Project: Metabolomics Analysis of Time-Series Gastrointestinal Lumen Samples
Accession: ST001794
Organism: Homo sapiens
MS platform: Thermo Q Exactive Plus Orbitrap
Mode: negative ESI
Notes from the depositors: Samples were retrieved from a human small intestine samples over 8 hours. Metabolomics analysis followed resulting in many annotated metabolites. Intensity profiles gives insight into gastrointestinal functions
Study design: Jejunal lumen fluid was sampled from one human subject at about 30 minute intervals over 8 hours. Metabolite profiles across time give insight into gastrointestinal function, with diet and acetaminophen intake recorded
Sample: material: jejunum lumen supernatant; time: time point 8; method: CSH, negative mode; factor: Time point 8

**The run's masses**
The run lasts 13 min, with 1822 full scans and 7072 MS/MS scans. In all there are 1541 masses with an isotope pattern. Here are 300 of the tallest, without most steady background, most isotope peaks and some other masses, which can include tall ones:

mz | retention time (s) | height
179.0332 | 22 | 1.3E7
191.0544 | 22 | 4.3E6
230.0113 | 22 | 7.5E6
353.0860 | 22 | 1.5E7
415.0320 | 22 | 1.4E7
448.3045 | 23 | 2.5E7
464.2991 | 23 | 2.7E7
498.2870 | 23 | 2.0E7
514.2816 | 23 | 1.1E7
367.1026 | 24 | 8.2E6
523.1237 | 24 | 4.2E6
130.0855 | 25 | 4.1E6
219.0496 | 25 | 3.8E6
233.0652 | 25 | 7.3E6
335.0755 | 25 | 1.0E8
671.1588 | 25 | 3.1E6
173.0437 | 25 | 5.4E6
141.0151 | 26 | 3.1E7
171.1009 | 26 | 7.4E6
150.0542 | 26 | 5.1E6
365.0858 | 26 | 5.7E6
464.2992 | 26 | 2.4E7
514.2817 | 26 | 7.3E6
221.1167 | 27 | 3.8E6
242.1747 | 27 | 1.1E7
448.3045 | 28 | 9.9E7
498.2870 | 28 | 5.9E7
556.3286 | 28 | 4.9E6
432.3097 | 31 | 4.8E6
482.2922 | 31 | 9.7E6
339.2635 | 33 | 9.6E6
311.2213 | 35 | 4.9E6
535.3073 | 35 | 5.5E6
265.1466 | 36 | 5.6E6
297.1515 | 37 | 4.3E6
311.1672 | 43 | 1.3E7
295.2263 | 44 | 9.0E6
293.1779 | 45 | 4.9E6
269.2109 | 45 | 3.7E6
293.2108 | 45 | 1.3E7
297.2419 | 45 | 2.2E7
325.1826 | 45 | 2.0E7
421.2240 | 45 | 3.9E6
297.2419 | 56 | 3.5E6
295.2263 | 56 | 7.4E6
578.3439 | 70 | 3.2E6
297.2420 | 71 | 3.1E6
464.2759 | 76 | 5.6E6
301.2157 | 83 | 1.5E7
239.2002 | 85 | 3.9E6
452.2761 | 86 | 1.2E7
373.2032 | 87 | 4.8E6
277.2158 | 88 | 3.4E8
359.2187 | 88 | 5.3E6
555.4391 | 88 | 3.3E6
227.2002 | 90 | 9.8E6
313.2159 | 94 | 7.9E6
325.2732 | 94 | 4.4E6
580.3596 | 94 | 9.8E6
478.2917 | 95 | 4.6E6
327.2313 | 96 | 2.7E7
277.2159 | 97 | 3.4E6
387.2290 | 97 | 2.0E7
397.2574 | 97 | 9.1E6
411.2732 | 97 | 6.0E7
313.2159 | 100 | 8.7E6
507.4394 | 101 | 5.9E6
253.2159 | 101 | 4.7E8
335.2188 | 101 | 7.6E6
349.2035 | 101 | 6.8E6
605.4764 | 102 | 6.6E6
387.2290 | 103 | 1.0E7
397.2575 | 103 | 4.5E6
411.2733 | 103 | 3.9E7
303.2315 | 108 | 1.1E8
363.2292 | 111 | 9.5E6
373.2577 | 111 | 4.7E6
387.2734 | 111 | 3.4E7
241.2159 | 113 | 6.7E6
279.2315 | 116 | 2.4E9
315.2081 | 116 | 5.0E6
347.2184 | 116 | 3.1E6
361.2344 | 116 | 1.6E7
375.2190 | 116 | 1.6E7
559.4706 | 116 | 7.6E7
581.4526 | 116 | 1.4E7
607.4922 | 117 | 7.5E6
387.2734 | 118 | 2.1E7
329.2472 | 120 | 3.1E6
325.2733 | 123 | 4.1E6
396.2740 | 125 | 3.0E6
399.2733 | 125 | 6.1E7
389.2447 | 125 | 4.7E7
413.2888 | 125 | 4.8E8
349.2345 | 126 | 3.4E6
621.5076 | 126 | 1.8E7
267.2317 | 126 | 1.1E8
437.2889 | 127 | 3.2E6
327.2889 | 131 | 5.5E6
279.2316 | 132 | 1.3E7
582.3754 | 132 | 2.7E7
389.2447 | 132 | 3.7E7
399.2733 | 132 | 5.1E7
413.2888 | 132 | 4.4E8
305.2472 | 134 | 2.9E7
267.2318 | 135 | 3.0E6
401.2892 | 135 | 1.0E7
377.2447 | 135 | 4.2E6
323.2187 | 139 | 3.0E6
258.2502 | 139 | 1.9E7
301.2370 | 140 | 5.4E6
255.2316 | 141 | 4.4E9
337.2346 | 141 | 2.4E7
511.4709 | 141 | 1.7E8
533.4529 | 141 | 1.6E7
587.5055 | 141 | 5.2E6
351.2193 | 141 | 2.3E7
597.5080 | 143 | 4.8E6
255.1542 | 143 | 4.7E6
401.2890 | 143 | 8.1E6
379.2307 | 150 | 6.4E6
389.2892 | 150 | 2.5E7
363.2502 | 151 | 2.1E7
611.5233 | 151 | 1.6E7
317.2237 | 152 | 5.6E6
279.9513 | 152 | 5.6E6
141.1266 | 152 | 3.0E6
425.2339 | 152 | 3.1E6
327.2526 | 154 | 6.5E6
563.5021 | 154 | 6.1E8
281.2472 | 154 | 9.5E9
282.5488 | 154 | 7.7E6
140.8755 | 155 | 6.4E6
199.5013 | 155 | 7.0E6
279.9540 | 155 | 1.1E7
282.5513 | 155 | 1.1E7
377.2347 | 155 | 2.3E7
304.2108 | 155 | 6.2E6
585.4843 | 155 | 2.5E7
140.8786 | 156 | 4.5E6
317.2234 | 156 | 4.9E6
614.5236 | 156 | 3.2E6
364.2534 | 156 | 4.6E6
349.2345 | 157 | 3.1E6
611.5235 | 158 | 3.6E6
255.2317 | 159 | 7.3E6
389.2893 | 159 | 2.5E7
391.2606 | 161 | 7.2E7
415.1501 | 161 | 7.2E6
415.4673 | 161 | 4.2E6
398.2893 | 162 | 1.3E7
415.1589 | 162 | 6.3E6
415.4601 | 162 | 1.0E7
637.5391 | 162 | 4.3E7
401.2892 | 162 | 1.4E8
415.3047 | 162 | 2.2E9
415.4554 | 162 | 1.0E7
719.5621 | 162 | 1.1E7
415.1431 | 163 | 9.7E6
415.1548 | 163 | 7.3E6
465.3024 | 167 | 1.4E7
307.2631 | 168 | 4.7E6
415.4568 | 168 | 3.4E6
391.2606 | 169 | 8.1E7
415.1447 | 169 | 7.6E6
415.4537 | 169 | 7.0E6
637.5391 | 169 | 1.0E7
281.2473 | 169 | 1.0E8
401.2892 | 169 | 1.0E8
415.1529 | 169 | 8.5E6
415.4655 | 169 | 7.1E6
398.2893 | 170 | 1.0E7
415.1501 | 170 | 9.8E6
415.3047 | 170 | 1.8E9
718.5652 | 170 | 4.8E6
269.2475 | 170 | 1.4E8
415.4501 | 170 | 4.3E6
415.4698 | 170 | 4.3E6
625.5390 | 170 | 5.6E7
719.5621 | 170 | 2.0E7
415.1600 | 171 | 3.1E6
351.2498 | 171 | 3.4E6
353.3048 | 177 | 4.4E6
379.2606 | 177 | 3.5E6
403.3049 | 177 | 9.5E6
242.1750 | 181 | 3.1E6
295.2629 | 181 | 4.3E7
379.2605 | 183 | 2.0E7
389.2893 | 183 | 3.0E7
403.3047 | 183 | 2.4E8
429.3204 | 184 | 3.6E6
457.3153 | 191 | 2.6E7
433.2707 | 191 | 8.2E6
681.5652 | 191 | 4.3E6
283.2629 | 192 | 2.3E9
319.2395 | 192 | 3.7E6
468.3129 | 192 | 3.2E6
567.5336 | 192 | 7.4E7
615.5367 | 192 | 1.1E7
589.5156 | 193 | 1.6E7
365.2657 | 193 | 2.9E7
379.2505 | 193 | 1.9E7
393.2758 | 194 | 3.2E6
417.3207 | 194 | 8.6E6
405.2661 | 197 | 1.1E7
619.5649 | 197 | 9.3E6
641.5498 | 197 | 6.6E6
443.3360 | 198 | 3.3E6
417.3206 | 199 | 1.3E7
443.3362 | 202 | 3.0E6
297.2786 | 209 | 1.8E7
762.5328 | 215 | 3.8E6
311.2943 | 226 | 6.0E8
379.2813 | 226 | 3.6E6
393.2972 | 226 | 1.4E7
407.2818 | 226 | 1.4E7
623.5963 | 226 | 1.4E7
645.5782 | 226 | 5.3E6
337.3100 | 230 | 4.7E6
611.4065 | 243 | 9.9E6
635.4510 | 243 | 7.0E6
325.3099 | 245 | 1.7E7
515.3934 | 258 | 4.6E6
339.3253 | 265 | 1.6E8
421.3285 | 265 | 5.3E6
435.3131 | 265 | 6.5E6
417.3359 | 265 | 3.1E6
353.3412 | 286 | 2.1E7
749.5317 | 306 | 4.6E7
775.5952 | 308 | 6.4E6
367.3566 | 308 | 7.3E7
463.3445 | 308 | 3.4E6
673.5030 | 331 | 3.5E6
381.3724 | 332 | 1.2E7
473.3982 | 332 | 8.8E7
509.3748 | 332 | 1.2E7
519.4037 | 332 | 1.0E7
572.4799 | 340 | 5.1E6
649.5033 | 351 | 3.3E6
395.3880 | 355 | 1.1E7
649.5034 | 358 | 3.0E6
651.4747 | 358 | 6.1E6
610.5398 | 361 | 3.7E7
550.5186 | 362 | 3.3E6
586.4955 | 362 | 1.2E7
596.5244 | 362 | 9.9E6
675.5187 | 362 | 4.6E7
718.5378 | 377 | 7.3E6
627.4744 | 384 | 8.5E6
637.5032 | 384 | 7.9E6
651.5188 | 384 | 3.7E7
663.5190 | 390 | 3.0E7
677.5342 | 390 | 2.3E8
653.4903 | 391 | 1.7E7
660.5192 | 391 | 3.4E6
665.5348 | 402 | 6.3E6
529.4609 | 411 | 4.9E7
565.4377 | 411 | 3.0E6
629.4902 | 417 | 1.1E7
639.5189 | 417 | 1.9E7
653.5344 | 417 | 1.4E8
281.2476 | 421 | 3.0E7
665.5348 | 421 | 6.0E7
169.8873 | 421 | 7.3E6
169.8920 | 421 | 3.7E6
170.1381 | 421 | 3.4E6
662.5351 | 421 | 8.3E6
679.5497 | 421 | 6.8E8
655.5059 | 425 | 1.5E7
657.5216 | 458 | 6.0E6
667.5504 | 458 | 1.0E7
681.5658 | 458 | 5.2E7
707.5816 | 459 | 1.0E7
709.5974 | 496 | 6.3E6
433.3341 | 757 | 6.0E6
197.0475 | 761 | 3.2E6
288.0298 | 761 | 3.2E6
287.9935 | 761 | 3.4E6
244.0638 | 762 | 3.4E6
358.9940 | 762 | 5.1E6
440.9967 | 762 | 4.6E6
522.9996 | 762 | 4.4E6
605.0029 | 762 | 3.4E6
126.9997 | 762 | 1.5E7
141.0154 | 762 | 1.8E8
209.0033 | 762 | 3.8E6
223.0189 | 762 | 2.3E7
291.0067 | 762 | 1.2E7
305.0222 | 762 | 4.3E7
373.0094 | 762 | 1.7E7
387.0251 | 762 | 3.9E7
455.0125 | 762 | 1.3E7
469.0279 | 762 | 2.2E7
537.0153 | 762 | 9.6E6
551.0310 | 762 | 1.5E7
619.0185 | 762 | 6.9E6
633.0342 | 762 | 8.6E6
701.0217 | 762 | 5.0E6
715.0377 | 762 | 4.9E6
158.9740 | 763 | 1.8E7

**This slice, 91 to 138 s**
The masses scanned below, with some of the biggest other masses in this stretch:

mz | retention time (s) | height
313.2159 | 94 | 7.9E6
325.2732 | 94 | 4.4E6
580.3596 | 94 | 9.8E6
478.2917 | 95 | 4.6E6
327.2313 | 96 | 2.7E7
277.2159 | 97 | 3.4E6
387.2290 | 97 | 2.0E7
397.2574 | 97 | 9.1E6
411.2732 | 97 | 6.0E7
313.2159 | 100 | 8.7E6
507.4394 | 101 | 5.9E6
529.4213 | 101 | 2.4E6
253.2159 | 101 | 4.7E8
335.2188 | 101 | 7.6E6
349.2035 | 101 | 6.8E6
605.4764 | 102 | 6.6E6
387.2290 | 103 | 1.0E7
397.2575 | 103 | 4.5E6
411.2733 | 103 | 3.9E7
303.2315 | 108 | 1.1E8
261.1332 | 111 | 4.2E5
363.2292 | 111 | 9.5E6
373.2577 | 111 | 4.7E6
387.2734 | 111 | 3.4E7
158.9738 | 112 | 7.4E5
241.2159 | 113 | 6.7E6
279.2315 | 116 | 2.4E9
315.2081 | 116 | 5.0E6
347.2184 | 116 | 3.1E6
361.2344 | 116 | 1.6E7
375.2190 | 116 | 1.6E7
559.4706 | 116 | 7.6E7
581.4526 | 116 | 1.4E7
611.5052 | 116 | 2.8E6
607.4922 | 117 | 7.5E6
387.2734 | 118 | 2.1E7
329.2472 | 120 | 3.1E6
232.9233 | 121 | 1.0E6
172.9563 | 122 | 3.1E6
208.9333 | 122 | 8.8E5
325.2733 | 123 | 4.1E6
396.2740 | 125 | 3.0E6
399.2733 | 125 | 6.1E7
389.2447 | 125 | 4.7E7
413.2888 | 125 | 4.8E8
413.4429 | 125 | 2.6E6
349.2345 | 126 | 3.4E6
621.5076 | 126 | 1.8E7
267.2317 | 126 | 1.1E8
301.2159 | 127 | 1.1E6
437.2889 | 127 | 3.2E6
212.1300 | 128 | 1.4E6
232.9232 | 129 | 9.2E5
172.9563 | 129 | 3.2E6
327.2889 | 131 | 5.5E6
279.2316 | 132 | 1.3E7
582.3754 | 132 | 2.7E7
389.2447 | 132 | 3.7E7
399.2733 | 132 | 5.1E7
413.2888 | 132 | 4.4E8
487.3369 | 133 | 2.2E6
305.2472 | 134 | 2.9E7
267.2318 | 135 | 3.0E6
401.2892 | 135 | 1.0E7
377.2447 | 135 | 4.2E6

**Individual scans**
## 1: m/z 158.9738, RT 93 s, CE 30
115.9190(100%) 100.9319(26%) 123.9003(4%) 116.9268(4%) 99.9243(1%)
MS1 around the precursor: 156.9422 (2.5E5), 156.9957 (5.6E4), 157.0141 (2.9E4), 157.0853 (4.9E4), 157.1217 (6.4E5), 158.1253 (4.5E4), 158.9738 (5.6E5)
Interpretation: Likely inorganic or metal-containing ion.

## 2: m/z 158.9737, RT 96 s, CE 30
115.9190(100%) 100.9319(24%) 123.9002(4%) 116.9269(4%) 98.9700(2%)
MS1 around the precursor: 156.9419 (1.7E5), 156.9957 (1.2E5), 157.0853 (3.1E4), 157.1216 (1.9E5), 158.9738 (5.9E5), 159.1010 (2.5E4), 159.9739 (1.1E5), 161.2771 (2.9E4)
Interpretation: Likely inorganic or metal-containing ion.

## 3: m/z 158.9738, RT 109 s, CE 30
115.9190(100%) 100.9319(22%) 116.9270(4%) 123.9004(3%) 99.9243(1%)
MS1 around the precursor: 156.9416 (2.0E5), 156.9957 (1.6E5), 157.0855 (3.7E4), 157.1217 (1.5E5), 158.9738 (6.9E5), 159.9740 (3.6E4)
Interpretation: Likely inorganic or metal-containing ion.

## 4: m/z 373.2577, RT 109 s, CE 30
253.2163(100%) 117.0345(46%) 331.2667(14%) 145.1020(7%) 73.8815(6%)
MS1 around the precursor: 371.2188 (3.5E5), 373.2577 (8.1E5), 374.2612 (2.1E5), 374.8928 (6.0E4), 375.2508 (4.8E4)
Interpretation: C20H37O6-; most likely C19H36O4 as [M+HCOO]-. No structure assigned. Likely class: Glycerolipids.
Peaks: 253.2163 C16H29O2- | 145.1020 C11H13- | 117.0345 C8H5O-

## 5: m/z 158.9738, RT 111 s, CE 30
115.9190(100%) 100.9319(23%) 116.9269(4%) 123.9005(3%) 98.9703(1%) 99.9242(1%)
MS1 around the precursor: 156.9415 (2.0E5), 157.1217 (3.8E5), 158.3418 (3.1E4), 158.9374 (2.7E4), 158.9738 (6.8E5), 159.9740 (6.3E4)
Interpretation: Likely inorganic or metal-containing ion.

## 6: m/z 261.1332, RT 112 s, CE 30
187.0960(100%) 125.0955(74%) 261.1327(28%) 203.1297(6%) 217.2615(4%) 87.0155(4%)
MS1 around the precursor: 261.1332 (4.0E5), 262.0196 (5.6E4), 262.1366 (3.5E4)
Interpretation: Ion formula probably C12H21O6-.
Peaks: 261.1327 C12H21O6- (precursor) | 187.0960 C9H15O4- (loss of C3H6O2) | 125.0955 C8H13O-

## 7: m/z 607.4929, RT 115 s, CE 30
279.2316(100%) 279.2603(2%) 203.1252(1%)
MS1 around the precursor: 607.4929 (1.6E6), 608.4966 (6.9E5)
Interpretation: Composition C37H67O6-; not identified further.
Peaks: 279.2316 C18H31O2-

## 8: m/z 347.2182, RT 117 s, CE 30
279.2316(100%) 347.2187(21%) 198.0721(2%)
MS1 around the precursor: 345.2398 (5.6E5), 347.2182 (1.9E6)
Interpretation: Ion formula probably C19H32NaO4-. This ion alone may not settle the call.
Peaks: 347.2187 C19H32NaO4- (precursor) | 279.2316 C18H31O2- (loss of CHNaO2)

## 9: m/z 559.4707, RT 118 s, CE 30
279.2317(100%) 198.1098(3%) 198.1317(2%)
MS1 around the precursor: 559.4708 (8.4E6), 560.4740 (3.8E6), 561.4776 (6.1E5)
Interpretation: Composition C36H63O4-; not identified further.
Peaks: 279.2317 C18H31O2-

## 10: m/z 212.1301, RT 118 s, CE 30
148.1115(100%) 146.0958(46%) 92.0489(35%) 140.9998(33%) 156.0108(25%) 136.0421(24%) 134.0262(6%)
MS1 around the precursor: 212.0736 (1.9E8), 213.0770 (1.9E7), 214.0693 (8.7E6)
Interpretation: Ranked ion formulas (unconfirmed): C11H18NO3- 0.37. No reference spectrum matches. The spectrum may be mixed.

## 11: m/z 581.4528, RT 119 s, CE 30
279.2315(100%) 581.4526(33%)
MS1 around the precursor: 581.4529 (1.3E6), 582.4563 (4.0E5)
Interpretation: Composition C36H62NaO4-; not identified further. This ion alone may not settle the call.
Peaks: 581.4526 C36H62NaO4- (precursor) | 279.2315 C18H31O2-

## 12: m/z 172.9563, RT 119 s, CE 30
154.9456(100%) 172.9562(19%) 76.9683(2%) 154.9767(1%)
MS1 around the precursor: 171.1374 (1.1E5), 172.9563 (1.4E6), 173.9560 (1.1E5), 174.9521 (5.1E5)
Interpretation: Ion formula probably C7H3Cl2O-. May be an in-source fragment.

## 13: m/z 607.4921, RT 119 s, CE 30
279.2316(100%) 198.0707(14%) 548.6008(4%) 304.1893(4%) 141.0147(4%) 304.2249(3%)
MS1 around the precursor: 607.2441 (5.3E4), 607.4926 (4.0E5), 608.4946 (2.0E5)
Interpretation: Ion formula probably C37H67O6-.
Peaks: 279.2316 C18H31O2-

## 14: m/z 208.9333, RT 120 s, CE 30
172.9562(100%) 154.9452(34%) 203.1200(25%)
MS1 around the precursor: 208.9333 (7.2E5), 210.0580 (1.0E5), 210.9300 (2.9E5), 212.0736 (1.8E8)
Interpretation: C7H4Cl3O-; most likely C7H5Cl3O as [M-H]-. No structure assigned. A better scan would help confirm this.
Peaks: 172.9562 C7H3Cl2O- (loss of HCl)

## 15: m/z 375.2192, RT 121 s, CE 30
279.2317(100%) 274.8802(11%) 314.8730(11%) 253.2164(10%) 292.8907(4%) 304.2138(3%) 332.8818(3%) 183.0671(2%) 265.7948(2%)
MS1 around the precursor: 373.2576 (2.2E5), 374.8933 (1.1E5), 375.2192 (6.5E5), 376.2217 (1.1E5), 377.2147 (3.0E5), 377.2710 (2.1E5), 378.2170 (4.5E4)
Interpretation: Ranked ion formulas (unconfirmed): C19H35O5S- 0.11. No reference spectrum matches.

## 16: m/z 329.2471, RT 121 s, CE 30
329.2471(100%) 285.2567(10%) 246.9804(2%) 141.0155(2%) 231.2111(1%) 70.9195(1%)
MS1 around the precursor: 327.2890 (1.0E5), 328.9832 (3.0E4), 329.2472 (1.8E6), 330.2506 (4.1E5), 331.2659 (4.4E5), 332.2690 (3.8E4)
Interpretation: C22H33O2-; most likely C22H34O2 as [M-H]-. No structure assigned. Likely class: Fatty Acyls.
Peaks: 329.2471 C22H33O2- (precursor) | 285.2567 C21H33- (loss of CO2) | 231.2111 C17H27- (loss of C5H6O2)

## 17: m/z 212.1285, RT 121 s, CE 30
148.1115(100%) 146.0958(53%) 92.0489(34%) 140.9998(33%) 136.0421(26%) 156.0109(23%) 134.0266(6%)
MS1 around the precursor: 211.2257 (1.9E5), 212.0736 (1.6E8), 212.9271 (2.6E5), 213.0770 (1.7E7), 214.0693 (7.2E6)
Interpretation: Neutral losses: CH2O2 + H2O to 148.1115. Ranked ion formulas (unconfirmed): C11H18NO3- 0.77. Top candidate: [M-H]- of C11H19NO3. Assuming C11H18NO3-: peaks explained: 148.1115 C10H14N-, 146.0958 C10H12N-, 92.0489 C6H6N-. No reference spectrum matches. The spectrum may be mixed.

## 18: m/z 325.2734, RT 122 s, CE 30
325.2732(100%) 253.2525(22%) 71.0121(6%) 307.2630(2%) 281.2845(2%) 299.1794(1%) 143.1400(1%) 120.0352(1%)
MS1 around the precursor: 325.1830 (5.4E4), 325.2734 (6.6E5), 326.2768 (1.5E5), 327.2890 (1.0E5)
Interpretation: Composition C20H37O3-; not identified further.
Peaks: 325.2732 C20H37O3- (precursor) | 307.2630 C20H35O2- (loss of H2O) | 281.2845 C19H37O- (loss of CO2) | 253.2525 C17H33O- (loss of C3H4O2)

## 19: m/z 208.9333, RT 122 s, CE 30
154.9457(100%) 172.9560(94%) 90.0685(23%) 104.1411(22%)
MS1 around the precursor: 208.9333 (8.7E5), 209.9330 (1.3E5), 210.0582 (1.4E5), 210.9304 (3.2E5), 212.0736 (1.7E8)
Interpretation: C7H4Cl3O-; most likely C7H5Cl3O as [M-H]-. No structure assigned.
Peaks: 172.9560 C7H3Cl2O- (loss of HCl)

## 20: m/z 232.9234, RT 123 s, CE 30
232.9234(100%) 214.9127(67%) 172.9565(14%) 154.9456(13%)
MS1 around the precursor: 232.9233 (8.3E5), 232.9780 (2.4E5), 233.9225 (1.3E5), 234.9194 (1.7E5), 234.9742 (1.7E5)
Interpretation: Likely inorganic or metal-containing ion.

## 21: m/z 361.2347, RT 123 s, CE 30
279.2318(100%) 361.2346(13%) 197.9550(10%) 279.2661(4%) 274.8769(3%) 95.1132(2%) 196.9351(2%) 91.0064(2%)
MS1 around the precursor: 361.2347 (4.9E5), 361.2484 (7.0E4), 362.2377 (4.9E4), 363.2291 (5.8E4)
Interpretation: Ranked ion formulas (unconfirmed): C22H33O4- 0.16. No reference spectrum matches.

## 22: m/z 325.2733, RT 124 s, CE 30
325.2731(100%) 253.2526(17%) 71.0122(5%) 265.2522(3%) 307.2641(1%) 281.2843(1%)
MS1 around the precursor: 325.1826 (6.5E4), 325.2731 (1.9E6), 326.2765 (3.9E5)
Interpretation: Composition C20H37O3-; not identified further.
Peaks: 325.2731 C20H37O3- (precursor) | 307.2641 C20H35O2- (loss of H2O) | 281.2843 C19H37O- (loss of CO2) | 265.2522 C18H33O- (loss of C2H4O2) | 253.2526 C17H33O- (loss of C3H4O2) | 71.0122 C3H3O2-

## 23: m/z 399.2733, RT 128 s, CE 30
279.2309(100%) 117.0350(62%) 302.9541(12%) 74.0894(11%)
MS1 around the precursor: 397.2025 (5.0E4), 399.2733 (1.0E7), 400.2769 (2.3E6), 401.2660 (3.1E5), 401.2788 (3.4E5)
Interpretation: Tentatively the lipid MG 18:2 (C21H38O4, [M+HCOO]-).
Peaks: 279.2309 C18H31O2- | 117.0350 C8H5O-

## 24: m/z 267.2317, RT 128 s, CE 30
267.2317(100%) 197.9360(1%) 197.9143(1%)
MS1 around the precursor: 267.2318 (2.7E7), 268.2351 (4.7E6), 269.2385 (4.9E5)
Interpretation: Composition C17H31O2-; not identified further. A better scan would help confirm this.

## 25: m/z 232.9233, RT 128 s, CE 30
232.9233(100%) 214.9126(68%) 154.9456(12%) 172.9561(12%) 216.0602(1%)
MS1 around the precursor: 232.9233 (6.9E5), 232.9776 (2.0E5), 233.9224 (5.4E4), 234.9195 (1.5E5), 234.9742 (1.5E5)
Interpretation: Likely inorganic or metal-containing ion.

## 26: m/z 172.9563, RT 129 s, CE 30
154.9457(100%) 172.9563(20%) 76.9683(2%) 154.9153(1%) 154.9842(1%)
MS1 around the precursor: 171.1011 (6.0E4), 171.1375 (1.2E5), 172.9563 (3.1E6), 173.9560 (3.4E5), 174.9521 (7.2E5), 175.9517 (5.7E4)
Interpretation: Ion formula probably C7H3Cl2O-. May be an in-source fragment.

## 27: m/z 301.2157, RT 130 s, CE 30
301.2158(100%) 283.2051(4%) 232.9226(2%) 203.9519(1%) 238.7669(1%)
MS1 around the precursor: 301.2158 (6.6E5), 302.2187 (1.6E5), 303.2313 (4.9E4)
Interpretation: C20H29O2-; most likely C20H30O2 as [M-H]-. No structure assigned.

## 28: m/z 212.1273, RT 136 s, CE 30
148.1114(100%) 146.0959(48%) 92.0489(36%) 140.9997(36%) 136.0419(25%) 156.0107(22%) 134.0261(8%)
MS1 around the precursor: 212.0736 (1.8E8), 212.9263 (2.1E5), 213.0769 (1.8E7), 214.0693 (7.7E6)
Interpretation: Neutral losses: CH2O2 + H2O to 148.1114. Ranked ion formulas (unconfirmed): C11H18NO3- 0.58. Top candidate: [M-H]- of C11H19NO3. Assuming C11H18NO3-: assigned product ions: 148.1114 C10H14N-, 146.0959 C10H12N-, 92.0489 C6H6N-. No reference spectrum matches. The spectrum may be mixed.

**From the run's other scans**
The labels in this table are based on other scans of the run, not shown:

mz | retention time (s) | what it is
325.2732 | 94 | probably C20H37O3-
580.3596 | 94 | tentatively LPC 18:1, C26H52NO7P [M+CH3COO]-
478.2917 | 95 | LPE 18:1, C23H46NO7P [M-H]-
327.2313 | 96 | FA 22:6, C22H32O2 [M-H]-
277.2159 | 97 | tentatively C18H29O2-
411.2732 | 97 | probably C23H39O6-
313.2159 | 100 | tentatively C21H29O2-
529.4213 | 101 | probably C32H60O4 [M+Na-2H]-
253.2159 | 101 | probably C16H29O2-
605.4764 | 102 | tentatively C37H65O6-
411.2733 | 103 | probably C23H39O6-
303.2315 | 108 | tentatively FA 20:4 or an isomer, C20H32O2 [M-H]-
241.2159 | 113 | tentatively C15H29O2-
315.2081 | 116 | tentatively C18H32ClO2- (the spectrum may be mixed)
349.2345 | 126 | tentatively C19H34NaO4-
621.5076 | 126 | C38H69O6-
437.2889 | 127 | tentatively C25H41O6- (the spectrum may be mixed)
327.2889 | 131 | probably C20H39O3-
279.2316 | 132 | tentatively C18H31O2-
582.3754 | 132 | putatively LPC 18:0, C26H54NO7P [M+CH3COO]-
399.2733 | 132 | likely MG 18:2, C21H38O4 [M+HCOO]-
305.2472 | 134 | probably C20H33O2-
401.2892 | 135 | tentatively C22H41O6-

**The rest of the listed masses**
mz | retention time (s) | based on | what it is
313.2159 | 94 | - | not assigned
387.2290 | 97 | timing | probably [M+Cl]- of the molecule that gives 411.2732 (C21H36O4)
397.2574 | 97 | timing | probably [M+HCOO]- of the molecule that gives 411.2732 (C21H36O4)
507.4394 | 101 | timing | probably [M-H]- of the molecule that gives 529.4213 (C32H60O4)
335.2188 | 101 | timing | probably [M-H+CH3COONa]- of the molecule that gives 253.2159 (C16H30O2)
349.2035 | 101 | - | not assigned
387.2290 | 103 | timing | probably [M+Cl]- of the molecule that gives 411.2733 (C21H36O4)
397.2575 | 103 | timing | probably [M+HCOO]- of the molecule that gives 411.2733 (C21H36O4)
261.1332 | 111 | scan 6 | tentatively C12H21O6-
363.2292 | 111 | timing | probably [M+Cl]- of the molecule that gives 373.2577 (C19H36O4)
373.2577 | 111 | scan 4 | probably C19H36O4 [M+HCOO]-
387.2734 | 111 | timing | probably [M+CH3COO]- of the molecule that gives 373.2577 (C19H36O4)
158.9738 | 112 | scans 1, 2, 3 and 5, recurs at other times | probably an inorganic or metal-containing ion (perhaps background, or a peak's tail)
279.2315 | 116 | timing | probably [M-H]- of the molecule that gives 315.2081 (tentatively C18H32O2)
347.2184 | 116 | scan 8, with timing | probably [M-H+HCOONa]- of the molecule that gives 315.2081 (tentatively C18H32O2)
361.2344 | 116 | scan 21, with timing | probably [M-H+CH3COONa]- of the molecule that gives 315.2081 (tentatively C18H32O2)
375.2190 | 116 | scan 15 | not assigned
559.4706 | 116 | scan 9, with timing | probably [2M-H]- of the molecule that gives 315.2081 (tentatively C18H32O2)
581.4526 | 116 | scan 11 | probably C36H62NaO4-
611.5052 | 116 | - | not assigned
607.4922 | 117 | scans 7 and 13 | C37H67O6-
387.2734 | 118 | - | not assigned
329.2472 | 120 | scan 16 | probably C22H34O2 [M-H]-
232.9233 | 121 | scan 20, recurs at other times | probably an inorganic or metal-containing ion (perhaps background, or a peak's tail)
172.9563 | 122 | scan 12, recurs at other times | tentatively C7H3Cl2O- (perhaps background, or a peak's tail)
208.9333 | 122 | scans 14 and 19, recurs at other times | probably C7H5Cl3O [M-H]- (perhaps background, or a peak's tail)
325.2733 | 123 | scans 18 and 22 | C20H37O3-
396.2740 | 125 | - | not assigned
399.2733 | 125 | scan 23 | tentatively MG 18:2, C21H38O4 [M+HCOO]-
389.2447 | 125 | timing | probably [M+Cl]- of the molecule that gives 399.2733 (tentatively MG 18:2)
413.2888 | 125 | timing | probably [M+CH3COO]- of the molecule that gives 399.2733 (tentatively MG 18:2)
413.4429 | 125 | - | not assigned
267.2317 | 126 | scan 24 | probably C17H31O2-
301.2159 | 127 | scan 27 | probably C20H30O2 [M-H]-
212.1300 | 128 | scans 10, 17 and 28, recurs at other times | not assigned (perhaps background, or a peak's tail)
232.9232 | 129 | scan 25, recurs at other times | probably an inorganic or metal-containing ion (perhaps background, or a peak's tail)
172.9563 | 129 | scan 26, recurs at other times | tentatively C7H3Cl2O- (perhaps background, or a peak's tail)
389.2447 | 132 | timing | probably [M+Cl]- of the molecule that gives 399.2733 (likely MG 18:2)
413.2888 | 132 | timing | probably [M+CH3COO]- of the molecule that gives 399.2733 (likely MG 18:2)
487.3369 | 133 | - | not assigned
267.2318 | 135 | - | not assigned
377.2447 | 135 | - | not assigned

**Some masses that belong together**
- At 97 s, 3 masses probably come from one molecule, C21H36O4: 411.2732 [M+CH3COO]-, 397.2574 [M+HCOO]- and 387.2290 [M+Cl]-.
- At 101 s, 2 masses probably come from one molecule, C32H60O4: 529.4213 [M+Na-2H]- and 507.4394 [M-H]-.
- At 101 s, 2 masses probably come from one molecule, C16H30O2: 253.2159 [M-H]- and 335.2188 [M-H+CH3COONa]-.
- At 103 s, 3 masses probably come from one molecule, C21H36O4: 411.2733 [M+CH3COO]-, 397.2575 [M+HCOO]- and 387.2290 [M+Cl]-.
- At 111 s, 3 masses probably come from one molecule, C19H36O4: 373.2577 [M+HCOO]-, 387.2734 [M+CH3COO]- and 363.2292 [M+Cl]-.
- At 116 s, 5 masses probably come from one molecule, C18H32O2: 315.2081 [M+Cl]-, 279.2315 [M-H]-, 347.2184 [M-H+HCOONa]-, 361.2344 [M-H+CH3COONa]- and 559.4706 [2M-H]-.
- At 125 s, 3 masses probably come from one molecule, tentatively MG 18:2 (C21H38O4): 399.2733 [M+HCOO]-, 413.2888 [M+CH3COO]- and 389.2447 [M+Cl]-.
- At 132 s, 3 masses probably come from one molecule, likely MG 18:2 (C21H38O4): 399.2733 [M+HCOO]-, 413.2888 [M+CH3COO]- and 389.2447 [M+Cl]-.